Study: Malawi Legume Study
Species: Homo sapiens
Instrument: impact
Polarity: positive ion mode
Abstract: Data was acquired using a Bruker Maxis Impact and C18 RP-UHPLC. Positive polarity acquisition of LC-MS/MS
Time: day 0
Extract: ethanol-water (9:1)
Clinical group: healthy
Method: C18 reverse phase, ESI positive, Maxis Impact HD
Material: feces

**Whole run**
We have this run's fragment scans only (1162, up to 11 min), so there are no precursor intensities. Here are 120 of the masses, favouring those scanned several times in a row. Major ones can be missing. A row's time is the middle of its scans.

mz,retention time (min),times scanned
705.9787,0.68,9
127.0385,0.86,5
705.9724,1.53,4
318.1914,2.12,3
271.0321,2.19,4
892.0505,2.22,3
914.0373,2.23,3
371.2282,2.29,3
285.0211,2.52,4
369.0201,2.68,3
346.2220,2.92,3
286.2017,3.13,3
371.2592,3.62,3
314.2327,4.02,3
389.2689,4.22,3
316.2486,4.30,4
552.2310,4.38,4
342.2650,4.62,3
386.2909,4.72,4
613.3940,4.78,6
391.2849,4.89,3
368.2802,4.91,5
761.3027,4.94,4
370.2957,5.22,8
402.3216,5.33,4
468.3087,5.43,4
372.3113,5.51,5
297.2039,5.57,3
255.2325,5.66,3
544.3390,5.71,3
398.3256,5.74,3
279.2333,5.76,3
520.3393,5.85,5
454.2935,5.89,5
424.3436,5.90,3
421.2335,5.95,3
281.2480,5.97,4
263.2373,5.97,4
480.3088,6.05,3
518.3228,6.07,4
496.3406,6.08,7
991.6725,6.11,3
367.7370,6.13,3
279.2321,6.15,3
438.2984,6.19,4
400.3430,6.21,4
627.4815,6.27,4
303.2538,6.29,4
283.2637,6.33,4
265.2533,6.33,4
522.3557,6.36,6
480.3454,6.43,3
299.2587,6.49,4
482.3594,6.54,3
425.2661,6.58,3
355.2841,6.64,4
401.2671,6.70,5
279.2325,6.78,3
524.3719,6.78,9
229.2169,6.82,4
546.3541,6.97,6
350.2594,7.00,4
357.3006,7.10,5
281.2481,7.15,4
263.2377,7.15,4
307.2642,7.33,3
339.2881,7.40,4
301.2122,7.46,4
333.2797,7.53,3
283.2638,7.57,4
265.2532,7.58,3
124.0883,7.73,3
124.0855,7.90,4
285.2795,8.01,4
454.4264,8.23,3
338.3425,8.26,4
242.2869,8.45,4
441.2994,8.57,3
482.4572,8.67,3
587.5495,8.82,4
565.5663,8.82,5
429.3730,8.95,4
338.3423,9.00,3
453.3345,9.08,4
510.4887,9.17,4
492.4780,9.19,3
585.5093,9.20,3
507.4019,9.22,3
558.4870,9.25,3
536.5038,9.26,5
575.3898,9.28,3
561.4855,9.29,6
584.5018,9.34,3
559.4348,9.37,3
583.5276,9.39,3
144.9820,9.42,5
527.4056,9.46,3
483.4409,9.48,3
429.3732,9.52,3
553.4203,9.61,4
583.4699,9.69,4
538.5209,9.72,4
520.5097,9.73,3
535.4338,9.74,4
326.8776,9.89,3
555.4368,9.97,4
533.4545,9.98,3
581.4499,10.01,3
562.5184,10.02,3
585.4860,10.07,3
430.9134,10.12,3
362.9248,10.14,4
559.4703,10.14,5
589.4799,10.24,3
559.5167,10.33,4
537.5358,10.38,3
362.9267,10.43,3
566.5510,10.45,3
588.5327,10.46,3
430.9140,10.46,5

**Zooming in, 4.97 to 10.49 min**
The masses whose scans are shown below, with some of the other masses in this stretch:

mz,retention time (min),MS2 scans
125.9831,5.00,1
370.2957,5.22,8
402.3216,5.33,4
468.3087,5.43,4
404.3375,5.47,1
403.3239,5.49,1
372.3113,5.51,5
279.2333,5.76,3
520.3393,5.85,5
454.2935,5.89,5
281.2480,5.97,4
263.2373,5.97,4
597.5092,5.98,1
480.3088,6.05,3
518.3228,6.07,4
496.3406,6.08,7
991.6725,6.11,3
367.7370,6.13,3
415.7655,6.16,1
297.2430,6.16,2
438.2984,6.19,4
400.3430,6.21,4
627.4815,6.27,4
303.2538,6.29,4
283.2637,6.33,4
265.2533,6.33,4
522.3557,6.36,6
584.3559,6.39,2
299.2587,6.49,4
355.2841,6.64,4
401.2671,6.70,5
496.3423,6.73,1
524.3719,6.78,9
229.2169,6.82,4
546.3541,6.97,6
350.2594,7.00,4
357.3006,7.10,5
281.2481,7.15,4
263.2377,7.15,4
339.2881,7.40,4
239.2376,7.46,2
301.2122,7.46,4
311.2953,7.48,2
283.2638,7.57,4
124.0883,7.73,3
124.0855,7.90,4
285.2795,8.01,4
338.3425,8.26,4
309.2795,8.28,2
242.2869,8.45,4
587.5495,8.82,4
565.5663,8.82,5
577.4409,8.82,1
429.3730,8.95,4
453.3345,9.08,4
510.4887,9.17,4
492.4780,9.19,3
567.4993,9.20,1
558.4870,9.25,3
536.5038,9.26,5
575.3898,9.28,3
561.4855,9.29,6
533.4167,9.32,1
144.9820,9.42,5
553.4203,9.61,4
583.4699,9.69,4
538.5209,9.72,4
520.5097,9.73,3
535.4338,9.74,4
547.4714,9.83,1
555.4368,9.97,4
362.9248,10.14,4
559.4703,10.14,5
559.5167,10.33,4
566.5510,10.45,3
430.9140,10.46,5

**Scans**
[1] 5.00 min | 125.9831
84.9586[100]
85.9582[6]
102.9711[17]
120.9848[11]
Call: Probably not a sample metabolite as such: calcium adduct ion, CaC3H4NO2+.

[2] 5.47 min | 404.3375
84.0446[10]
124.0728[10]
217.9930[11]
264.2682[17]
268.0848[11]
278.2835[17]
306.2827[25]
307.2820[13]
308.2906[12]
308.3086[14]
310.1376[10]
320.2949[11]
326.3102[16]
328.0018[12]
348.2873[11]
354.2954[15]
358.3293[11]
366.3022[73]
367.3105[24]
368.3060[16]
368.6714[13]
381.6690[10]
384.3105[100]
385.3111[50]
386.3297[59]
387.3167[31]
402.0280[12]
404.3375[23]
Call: Tentative composition C22H46NO5+.

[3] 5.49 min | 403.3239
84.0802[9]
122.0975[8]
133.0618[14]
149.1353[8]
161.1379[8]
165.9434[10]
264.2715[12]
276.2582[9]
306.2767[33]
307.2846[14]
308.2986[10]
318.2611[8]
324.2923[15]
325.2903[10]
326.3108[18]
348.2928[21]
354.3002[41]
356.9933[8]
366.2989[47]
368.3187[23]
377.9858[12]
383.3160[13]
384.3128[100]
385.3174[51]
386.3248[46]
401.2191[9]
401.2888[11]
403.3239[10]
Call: Losses from the precursor: HF to 383.3160. Low-mass fragments fit 84.0802 C5H10N+.

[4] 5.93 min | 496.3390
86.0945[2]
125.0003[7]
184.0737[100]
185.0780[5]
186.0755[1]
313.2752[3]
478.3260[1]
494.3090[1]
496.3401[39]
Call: Ion formula C24H51NO7P+; adduct and structure open. Class: Glycerophospholipids.
Assigned peaks: 125.0003 = C2H6O4P+ | 184.0737 = C5H15NO4P+ | 496.3401 = C24H51NO7P+ (precursor)

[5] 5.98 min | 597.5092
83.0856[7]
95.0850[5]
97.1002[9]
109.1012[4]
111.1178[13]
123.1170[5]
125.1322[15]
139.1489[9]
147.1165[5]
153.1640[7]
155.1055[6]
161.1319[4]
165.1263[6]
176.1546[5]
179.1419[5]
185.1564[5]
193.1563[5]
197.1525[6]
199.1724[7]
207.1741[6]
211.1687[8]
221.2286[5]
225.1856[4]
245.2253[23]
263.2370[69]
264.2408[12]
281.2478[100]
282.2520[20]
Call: Ion formula C36H69O6+; adduct and structure open.
Assigned peaks: 83.0856 = C6H11+ | 95.0850 = C7H11+ | 97.1002 = C7H13+ | 109.1012 = C8H13+ | 123.1170 = C9H15+ | 125.1322 = C9H17+ | 139.1489 = C10H19+ | 147.1165 = C11H15+ | 153.1640 = C11H21+ | 155.1055 = C9H15O2+ | 161.1319 = C12H17+ | 165.1263 = C11H17O+ | 179.1419 = C12H19O+ | 197.1525 = C12H21O2+ | 207.1741 = C14H23O+ | 211.1687 = C13H23O2+ | 225.1856 = C14H25O2+ | 245.2253 = C18H29+ | 263.2370 = C18H31O+ | 281.2478 = C18H33O2+

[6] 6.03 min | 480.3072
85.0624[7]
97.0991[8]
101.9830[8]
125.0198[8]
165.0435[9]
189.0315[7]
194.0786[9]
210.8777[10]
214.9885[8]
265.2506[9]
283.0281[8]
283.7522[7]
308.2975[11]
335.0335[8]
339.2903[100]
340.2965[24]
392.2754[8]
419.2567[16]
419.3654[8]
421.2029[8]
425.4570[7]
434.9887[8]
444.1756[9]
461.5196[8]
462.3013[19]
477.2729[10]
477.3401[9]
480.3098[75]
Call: lysophosphatidylethanolamine; LPE 18:1; C23H46NO7P; [M+H]+. Double-bond position and branching are not determined.
Assigned peaks: 189.0315 = C7H10O4P+ | 339.2903 = C21H39O3+ (loss of C2H8NO4P) | 419.2567 = C21H40O6P+ (loss of C2H7NO) | 480.3098 = C23H47NO7P+ (precursor)

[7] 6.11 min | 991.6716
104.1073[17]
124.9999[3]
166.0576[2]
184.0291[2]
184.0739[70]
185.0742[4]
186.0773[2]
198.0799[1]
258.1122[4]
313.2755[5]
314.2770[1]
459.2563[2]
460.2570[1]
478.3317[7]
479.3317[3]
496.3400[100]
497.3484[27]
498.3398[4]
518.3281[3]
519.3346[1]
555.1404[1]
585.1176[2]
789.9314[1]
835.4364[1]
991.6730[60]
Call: Ion formula C48H101N2O14P2+; adduct and structure open. Class: Glycerophospholipids.
Assigned peaks: 104.1073 = C5H14NO+ | 184.0739 = C5H15NO4P+ | 258.1122 = C15H16NO3+ | 478.3317 = C31H44NO3+ | 991.6730 = C48H101N2O14P2+ (precursor)

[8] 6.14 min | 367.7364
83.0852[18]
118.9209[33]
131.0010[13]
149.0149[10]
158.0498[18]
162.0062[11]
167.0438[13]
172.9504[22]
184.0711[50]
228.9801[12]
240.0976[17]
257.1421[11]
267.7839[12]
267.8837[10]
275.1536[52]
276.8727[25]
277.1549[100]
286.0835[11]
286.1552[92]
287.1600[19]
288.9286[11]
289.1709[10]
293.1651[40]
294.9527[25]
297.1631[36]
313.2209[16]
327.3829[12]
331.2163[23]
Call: Low-mass fragments fit 83.0852 C6H11+.

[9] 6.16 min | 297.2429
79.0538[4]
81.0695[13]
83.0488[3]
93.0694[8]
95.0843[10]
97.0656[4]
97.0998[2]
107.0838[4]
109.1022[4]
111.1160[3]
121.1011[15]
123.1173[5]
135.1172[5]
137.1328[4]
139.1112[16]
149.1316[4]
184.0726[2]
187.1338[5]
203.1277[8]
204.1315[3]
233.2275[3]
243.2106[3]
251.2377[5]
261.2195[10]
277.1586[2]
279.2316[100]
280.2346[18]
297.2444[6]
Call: C18H33O3+; most likely C18H32O3 as [M+H]+. No structure assigned.
Assigned peaks: 79.0538 = C6H7+ | 81.0695 = C6H9+ | 93.0694 = C7H9+ | 121.1011 = C9H13+ (loss of C9H20O3) | 123.1173 = C9H15+ (loss of C9H18O3) | 135.1172 = C10H15+ (loss of C8H18O3) | 137.1328 = C10H17+ (loss of C8H16O3) | 139.1112 = C9H15O+ (loss of C9H18O2) | 251.2377 = C17H31O+ (loss of CH2O2) | 261.2195 = C18H29O+ (loss of 2 H2O) | 279.2316 = C18H31O2+ (loss of H2O) | 297.2444 = C18H33O3+ (precursor)

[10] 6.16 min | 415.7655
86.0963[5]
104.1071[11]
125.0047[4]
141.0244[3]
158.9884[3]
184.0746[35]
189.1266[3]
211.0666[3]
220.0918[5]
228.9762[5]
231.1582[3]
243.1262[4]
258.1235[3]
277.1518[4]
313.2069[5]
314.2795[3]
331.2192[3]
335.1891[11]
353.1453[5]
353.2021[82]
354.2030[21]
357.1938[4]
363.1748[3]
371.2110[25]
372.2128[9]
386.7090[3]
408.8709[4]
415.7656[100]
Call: Low-mass fragments fit 104.1071 C5H14NO+, 86.0963 C5H12N+.

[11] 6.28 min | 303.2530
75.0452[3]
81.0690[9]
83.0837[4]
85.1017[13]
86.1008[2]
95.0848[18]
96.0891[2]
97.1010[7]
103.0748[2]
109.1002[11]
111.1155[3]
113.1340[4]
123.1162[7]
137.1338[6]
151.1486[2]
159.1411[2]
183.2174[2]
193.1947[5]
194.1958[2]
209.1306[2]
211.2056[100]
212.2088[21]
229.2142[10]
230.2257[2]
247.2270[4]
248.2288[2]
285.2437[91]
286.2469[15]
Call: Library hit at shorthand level: MG 14:0 | C17H34O4 | [M+H]+. The spectrum gives chain length, not branching or attachment site.
Assigned peaks: 81.0690 = C6H9+ | 85.1017 = C6H13+ | 95.0848 = C7H11+ | 97.1010 = C7H13+ | 109.1002 = C8H13+ | 123.1162 = C9H15+ | 193.1947 = C14H25+ | 211.2056 = C14H27O+ (loss of C3H8O3) | 247.2270 = C14H31O3+ (loss of C3H4O)

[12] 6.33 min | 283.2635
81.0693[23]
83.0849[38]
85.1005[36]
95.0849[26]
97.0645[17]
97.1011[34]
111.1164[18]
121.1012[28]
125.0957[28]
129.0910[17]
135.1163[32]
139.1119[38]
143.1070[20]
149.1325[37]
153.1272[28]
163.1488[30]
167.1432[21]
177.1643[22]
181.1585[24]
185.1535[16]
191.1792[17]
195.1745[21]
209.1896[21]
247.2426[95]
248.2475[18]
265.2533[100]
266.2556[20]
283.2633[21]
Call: Ion formula C18H35O2+; adduct and structure open.
Assigned peaks: 81.0693 = C6H9+ | 83.0849 = C6H11+ | 85.1005 = C6H13+ (loss of C12H22O2) | 95.0849 = C7H11+ (loss of C11H24O2) | 97.0645 = C6H9O+ (loss of C12H26O) | 97.1011 = C7H13+ (loss of C11H22O2) | 111.1164 = C8H15+ (loss of C10H20O2) | 121.1012 = C9H13+ | 125.0957 = C8H13O+ (loss of C10H22O) | 129.0910 = C7H13O2+ (loss of C11H22) | 135.1163 = C10H15+ | 139.1119 = C9H15O+ (loss of C9H20O) | 143.1070 = C8H15O2+ (loss of C10H20) | 149.1325 = C11H17+ | 153.1272 = C10H17O+ (loss of C8H18O) | 167.1432 = C11H19O+ (loss of C7H16O) | 181.1585 = C12H21O+ (loss of C6H14O) | 185.1535 = C11H21O2+ (loss of C7H14) | 195.1745 = C13H23O+ (loss of C5H12O) | 209.1896 = C14H25O+ (loss of C4H10O) | 247.2426 = C18H31+ (loss of 2 H2O) | 265.2533 = C18H33O+ (loss of H2O) | 283.2633 = C18H35O2+ (precursor)

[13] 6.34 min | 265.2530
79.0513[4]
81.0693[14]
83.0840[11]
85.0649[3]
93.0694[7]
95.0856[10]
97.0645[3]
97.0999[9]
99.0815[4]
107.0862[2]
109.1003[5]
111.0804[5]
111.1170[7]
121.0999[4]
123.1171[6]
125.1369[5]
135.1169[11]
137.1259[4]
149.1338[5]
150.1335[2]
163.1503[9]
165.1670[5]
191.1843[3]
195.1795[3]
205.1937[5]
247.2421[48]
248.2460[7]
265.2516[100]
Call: Ion formula C18H33O+; adduct and structure open.
Assigned peaks: 81.0693 = C6H9+ (loss of C12H24O) | 85.0649 = C5H9O+ (loss of C13H24) | 93.0694 = C7H9+ (loss of C11H24O) | 95.0856 = C7H11+ (loss of C11H22O) | 97.0645 = C6H9O+ (loss of C12H24) | 107.0862 = C8H11+ (loss of C10H22O) | 109.1003 = C8H13+ (loss of C10H20O) | 111.0804 = C7H11O+ (loss of C11H22) | 111.1170 = C8H15+ (loss of C10H18O) | 123.1171 = C9H15+ (loss of C9H18O) | 135.1169 = C10H15+ (loss of C8H18O) | 205.1937 = C15H25+ (loss of C3H8O) | 247.2421 = C18H31+ (loss of H2O) | 265.2516 = C18H33O+ (precursor)

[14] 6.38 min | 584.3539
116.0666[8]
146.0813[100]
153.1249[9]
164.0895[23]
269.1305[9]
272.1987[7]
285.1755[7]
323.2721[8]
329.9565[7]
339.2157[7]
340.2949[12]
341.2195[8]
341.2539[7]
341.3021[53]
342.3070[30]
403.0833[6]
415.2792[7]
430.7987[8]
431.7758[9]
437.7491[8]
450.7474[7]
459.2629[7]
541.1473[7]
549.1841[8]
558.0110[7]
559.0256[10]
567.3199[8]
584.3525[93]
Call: Low-mass fragments fit 146.0813 C6H12NO3+.

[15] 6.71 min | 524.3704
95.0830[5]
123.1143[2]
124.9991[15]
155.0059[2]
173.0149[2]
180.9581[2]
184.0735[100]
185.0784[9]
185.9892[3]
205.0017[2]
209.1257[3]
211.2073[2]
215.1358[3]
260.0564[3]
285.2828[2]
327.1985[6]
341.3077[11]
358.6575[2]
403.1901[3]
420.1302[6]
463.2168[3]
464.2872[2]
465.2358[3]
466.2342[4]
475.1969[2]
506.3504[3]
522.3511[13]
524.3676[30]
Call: Level 3: LPC 18:0 | C26H54NO7P | [M+H]+.
Assigned peaks: 124.9991 = C2H6O4P+ | 184.0735 = C5H15NO4P+ | 341.3077 = C24H39N+• | 524.3676 = C26H55NO7P+ (precursor)

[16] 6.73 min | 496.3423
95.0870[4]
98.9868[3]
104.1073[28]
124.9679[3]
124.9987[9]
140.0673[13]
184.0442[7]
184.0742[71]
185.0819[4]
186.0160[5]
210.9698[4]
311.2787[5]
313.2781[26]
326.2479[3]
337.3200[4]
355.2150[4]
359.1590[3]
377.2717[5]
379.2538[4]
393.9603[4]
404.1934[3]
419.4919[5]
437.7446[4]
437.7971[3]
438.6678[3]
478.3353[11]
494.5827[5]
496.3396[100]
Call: lysophosphatidylcholine; LPC 16:0; C24H50NO7P; [M+H]+. The spectrum gives chain length, not branching or attachment site.
Assigned peaks: 104.1073 = C5H14NO+ | 124.9987 = C2H6O4P+ | 186.0160 = C3H9NO6P+ | 496.3396 = C24H51NO7P+ (precursor)

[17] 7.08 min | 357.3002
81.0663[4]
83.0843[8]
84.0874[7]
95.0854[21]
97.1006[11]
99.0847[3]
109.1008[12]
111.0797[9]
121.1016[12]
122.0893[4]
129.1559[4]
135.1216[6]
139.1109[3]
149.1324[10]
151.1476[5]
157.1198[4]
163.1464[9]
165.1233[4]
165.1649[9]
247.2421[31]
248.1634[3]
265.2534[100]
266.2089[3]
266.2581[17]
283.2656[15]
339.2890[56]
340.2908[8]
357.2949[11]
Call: Tentative: MG 18:1 (C21H40O4, [M+H]+). The chain is known only by its carbons and double bonds.
Assigned peaks: 95.0854 = C7H11+ | 97.1006 = C7H13+ | 109.1008 = C8H13+ | 111.0797 = C7H11O+ | 121.1016 = C9H13+ | 139.1109 = C9H15O+ | 149.1324 = C11H17+ | 151.1476 = C11H19+ | 247.2421 = C18H31+ | 265.2534 = C18H33O+ (loss of C3H8O3) | 339.2890 = C21H39O3+ (loss of H2O)

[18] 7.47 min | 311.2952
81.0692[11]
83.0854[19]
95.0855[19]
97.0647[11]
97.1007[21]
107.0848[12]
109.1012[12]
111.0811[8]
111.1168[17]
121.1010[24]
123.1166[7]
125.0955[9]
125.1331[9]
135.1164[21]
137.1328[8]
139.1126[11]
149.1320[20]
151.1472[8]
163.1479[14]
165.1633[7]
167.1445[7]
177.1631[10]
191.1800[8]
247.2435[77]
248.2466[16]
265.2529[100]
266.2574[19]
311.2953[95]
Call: C20H39O2+; most likely C20H38O2 as [M+H]+. No structure assigned. Class: Fatty Acyls.
Assigned peaks: 81.0692 = C6H9+ | 83.0854 = C6H11+ | 95.0855 = C7H11+ | 97.0647 = C6H9O+ | 97.1007 = C7H13+ | 107.0848 = C8H11+ | 109.1012 = C8H13+ | 111.0811 = C7H11O+ | 111.1168 = C8H15+ | 121.1010 = C9H13+ | 123.1166 = C9H15+ (loss of C11H24O2) | 125.0955 = C8H13O+ (loss of C12H26O) | 125.1331 = C9H17+ (loss of C11H22O2) | 135.1164 = C10H15+ | 137.1328 = C10H17+ (loss of C10H22O2) | 149.1320 = C11H17+ | 151.1472 = C11H19+ (loss of C9H20O2) | 163.1479 = C12H19+ | 165.1633 = C12H21+ (loss of C8H18O2) | 265.2529 = C18H33O+ (loss of C2H6O) | 311.2953 = C20H39O2+ (precursor)

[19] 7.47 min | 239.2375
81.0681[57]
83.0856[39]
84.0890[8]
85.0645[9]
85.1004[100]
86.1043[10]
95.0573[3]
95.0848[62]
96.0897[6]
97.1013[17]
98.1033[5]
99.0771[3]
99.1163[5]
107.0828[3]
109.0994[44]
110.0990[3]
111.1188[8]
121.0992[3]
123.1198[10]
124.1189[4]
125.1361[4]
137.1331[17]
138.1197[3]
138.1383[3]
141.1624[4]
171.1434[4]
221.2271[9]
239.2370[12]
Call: Ion formula C16H31O+; adduct and structure open. Class: Fatty Acyls.
Assigned peaks: 83.0856 = C6H11+ (loss of C10H20O) | 85.0645 = C5H9O+ (loss of C11H22) | 85.1004 = C6H13+ (loss of C10H18O) | 95.0848 = C7H11+ (loss of C9H20O) | 97.1013 = C7H13+ (loss of C9H18O) | 99.1163 = C7H15+ (loss of C9H16O) | 137.1331 = C10H17+ (loss of C6H14O) | 221.2271 = C16H29+ (loss of H2O) | 239.2370 = C16H31O+ (precursor)

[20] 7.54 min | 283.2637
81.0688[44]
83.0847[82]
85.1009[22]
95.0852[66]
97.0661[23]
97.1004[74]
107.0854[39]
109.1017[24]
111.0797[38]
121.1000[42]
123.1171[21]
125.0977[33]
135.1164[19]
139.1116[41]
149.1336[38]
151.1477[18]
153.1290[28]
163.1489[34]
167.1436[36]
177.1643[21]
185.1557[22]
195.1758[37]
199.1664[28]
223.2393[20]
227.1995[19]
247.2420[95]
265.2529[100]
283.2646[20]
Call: Ion formula C18H35O2+; adduct and structure open.
Assigned peaks: 81.0688 = C6H9+ | 83.0847 = C6H11+ | 85.1009 = C6H13+ (loss of C12H22O2) | 95.0852 = C7H11+ (loss of C11H24O2) | 97.1004 = C7H13+ (loss of C11H22O2) | 107.0854 = C8H11+ | 109.1017 = C8H13+ (loss of C10H22O2) | 111.0797 = C7H11O+ (loss of C11H24O) | 121.1000 = C9H13+ | 123.1171 = C9H15+ (loss of C9H20O2) | 135.1164 = C10H15+ | 139.1116 = C9H15O+ (loss of C9H20O) | 151.1477 = C11H19+ (loss of C7H16O2) | 167.1436 = C11H19O+ (loss of C7H16O) | 227.1995 = C14H27O2+ (loss of C4H8) | 247.2420 = C18H31+ (loss of 2 H2O) | 265.2529 = C18H33O+ (loss of H2O) | 283.2646 = C18H35O2+ (precursor)

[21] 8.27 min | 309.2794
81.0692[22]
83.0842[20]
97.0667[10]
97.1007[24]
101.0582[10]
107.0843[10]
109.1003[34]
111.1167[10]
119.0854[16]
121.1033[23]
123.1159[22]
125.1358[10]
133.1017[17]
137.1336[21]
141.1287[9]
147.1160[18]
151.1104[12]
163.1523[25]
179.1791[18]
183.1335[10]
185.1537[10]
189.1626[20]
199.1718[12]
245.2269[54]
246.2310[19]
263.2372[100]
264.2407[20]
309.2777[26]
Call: C20H37O2+; most likely C20H36O2 as [M+H]+. No structure assigned. Class: Fatty Acyls.
Assigned peaks: 81.0692 = C6H9+ | 97.1007 = C7H13+ | 109.1003 = C8H13+ | 111.1167 = C8H15+ (loss of C12H22O2) | 119.0854 = C9H11+ | 123.1159 = C9H15+ (loss of C11H22O2) | 133.1017 = C10H13+ | 147.1160 = C11H15+ | 179.1791 = C13H23+ (loss of C7H14O2) | 185.1537 = C11H21O2+ (loss of C9H16) | 245.2269 = C18H29+ | 263.2372 = C18H31O+ (loss of C2H6O) | 309.2777 = C20H37O2+ (precursor)

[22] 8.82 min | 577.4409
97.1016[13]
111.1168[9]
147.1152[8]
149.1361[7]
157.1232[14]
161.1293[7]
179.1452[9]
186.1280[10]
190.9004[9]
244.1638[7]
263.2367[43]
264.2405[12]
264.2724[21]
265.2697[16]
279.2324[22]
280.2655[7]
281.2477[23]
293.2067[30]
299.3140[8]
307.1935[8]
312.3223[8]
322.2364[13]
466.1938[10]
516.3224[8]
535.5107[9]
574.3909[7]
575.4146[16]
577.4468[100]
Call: Low-mass fragments fit 111.1168 C8H15+, 97.1016 C7H13+.

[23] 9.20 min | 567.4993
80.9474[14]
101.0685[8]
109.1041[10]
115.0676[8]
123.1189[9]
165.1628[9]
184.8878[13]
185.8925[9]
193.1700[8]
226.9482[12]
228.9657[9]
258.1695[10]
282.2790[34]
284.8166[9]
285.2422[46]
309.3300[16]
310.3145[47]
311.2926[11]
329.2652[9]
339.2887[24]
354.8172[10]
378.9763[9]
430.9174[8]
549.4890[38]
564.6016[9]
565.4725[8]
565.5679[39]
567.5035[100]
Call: Losses from the precursor: H2O to 549.4890. Low-mass fragments fit 165.1628 C12H21+.

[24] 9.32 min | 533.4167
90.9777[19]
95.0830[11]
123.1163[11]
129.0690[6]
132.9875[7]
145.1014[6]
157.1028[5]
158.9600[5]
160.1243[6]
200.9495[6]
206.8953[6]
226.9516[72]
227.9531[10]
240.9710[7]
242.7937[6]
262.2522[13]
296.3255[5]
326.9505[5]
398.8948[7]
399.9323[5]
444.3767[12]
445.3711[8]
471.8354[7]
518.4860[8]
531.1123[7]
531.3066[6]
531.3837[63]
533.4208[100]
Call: Low-mass fragments fit 145.1014 C11H13+, 129.0690 C10H9+, 123.1163 C9H15+.

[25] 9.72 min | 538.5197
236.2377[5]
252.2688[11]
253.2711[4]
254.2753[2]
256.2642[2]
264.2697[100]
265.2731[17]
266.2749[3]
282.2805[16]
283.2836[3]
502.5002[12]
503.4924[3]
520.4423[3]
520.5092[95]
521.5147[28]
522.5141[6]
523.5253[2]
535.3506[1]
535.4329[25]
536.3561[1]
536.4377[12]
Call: The fragments point to ceramide: Cer 18:1;O2/16:0, C34H67NO3, [M+H]+. Double-bond positions are not determined.
Assigned peaks: 236.2377 = C16H30N+ | 252.2688 = C17H34N+ | 502.5002 = C34H64NO+ (loss of 2 H2O) | 520.5092 = C34H66NO2+ (loss of H2O)

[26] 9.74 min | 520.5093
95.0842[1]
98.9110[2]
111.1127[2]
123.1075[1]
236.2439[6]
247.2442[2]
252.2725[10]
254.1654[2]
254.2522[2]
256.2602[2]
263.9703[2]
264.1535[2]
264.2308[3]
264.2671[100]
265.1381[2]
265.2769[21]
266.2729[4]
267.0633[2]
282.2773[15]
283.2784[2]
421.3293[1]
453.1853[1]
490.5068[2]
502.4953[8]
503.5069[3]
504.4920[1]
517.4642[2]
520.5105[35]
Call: Comes out with scan 25, and the two masses fit one molecule, C34H67NO3, as [M+H]+ there and [M+H-H2O]+ here. So this ion is probably C34H66NO2+.
Assigned peaks: 264.2671 = C18H34N+ | 282.2773 = C18H36NO+ | 502.4953 = C34H64NO+ (loss of H2O) | 520.5105 = C34H66NO2+ (precursor)

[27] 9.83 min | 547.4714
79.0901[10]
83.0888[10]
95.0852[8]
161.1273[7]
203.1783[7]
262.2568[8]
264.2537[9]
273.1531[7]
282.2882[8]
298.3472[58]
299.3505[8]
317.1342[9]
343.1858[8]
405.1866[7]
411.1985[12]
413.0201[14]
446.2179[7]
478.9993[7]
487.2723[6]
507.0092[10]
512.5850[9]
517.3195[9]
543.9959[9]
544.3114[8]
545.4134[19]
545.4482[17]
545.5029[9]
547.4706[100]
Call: Low-mass fragments fit 95.0852 C7H11+.

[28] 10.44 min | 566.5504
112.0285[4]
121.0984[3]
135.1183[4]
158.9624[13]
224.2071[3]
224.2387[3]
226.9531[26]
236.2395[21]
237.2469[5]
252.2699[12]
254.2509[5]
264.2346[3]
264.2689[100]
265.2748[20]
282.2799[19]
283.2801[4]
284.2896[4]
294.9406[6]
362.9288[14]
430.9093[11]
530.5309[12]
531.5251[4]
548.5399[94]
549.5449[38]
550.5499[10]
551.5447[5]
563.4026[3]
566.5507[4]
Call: Lipid: Cer 18:1;O2/18:0 (C36H71NO3, [M+H]+). Double-bond positions are not determined.
Assigned peaks: 264.2689 = C18H34N+ | 282.2799 = C18H36NO+ | 530.5309 = C36H68NO+ (loss of 2 H2O) | 548.5399 = C36H70NO2+ (loss of H2O) | 566.5507 = C36H72NO3+ (precursor)

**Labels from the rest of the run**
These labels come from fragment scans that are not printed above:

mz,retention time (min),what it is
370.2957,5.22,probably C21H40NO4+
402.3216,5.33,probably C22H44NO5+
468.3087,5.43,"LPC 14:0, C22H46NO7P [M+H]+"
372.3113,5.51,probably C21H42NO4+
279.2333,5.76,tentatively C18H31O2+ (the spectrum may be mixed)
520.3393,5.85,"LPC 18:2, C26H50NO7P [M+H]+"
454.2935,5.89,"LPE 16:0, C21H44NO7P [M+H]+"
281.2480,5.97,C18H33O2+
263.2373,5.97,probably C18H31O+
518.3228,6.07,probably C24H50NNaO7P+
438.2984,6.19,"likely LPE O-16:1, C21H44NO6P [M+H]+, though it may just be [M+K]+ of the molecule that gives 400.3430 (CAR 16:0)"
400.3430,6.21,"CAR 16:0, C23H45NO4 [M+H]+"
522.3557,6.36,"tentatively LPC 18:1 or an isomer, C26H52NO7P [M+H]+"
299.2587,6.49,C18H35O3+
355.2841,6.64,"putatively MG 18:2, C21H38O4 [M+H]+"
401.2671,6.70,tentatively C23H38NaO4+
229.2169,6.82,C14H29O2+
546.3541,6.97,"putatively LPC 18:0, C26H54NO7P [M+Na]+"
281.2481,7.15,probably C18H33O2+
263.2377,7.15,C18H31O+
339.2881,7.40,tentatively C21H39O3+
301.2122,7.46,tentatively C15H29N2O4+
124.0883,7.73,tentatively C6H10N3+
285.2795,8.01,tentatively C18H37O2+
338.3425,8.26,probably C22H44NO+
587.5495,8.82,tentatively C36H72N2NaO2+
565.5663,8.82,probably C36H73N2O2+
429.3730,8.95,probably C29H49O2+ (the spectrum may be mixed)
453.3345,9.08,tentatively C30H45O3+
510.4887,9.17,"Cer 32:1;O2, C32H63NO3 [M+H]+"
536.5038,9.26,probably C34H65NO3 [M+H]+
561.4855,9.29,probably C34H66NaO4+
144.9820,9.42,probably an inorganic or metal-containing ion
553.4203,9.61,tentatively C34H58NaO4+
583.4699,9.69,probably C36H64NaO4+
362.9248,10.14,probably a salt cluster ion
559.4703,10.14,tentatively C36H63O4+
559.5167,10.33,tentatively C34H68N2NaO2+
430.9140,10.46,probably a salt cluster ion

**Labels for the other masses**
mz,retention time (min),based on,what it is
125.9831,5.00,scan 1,probably a calcium adduct ion
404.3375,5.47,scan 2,tentatively C22H46NO5+
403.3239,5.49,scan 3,no label
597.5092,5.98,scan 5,C36H69O6+
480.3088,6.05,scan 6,"LPE 18:1, C23H46NO7P [M+H]+"
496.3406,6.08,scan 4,C24H51NO7P+
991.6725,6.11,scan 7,C48H101N2O14P2+
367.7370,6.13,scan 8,no label
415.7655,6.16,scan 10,no label
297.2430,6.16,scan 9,probably C18H32O3 [M+H]+
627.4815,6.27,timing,probably [2M+Na]+ of the molecule that gives 303.2538 (putatively MG 14:0)
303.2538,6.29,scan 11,"putatively MG 14:0, C17H34O4 [M+H]+"
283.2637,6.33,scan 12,C18H35O2+
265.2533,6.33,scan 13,C18H33O+
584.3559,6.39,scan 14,no label
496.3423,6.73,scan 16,"LPC 16:0, C24H50NO7P [M+H]+"
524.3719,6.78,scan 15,"LPC 18:0, C26H54NO7P [M+H]+"
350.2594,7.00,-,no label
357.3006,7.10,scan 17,"tentatively MG 18:1 or an isomer, C21H40O4 [M+H]+"
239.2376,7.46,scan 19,C16H31O+
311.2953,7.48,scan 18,probably C20H38O2 [M+H]+
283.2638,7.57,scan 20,C18H35O2+
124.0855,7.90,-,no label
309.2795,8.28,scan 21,probably C20H36O2 [M+H]+
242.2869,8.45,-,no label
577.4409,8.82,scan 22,no label
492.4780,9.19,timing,probably [M+H-H2O]+ of the molecule that gives 510.4887 (Cer 32:1;O2)
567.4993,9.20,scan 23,no label
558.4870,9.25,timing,probably [M+Na]+ of the molecule that gives 536.5038 (C34H65NO3)
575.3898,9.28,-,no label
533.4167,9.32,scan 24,no label
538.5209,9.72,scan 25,"Cer 18:1;O2/16:0, C34H67NO3 [M+H]+"
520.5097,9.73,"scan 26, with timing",probably [M+H-H2O]+ of the molecule that gives 538.5209 (Cer 18:1;O2/16:0)
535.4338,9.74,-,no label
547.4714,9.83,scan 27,no label
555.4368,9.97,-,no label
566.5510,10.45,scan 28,"Cer 18:1;O2/18:0, C36H71NO3 [M+H]+"

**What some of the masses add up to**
- At 6.29 min, 2 masses probably come from one molecule, putatively MG 14:0 (C17H34O4): 303.2538 [M+H]+ and 627.4815 [2M+Na]+.
- At 9.17 min, 2 masses probably come from one molecule, Cer 32:1;O2 (C32H63NO3): 510.4887 [M+H]+ and 492.4780 [M+H-H2O]+.
- At 9.26 min, 2 masses probably come from one molecule, C34H65NO3: 536.5038 [M+H]+ and 558.4870 [M+Na]+.
- At 9.72 min, 2 masses probably come from one molecule, Cer 18:1;O2/16:0 (C34H67NO3): 538.5209 [M+H]+ and 520.5097 [M+H-H2O]+.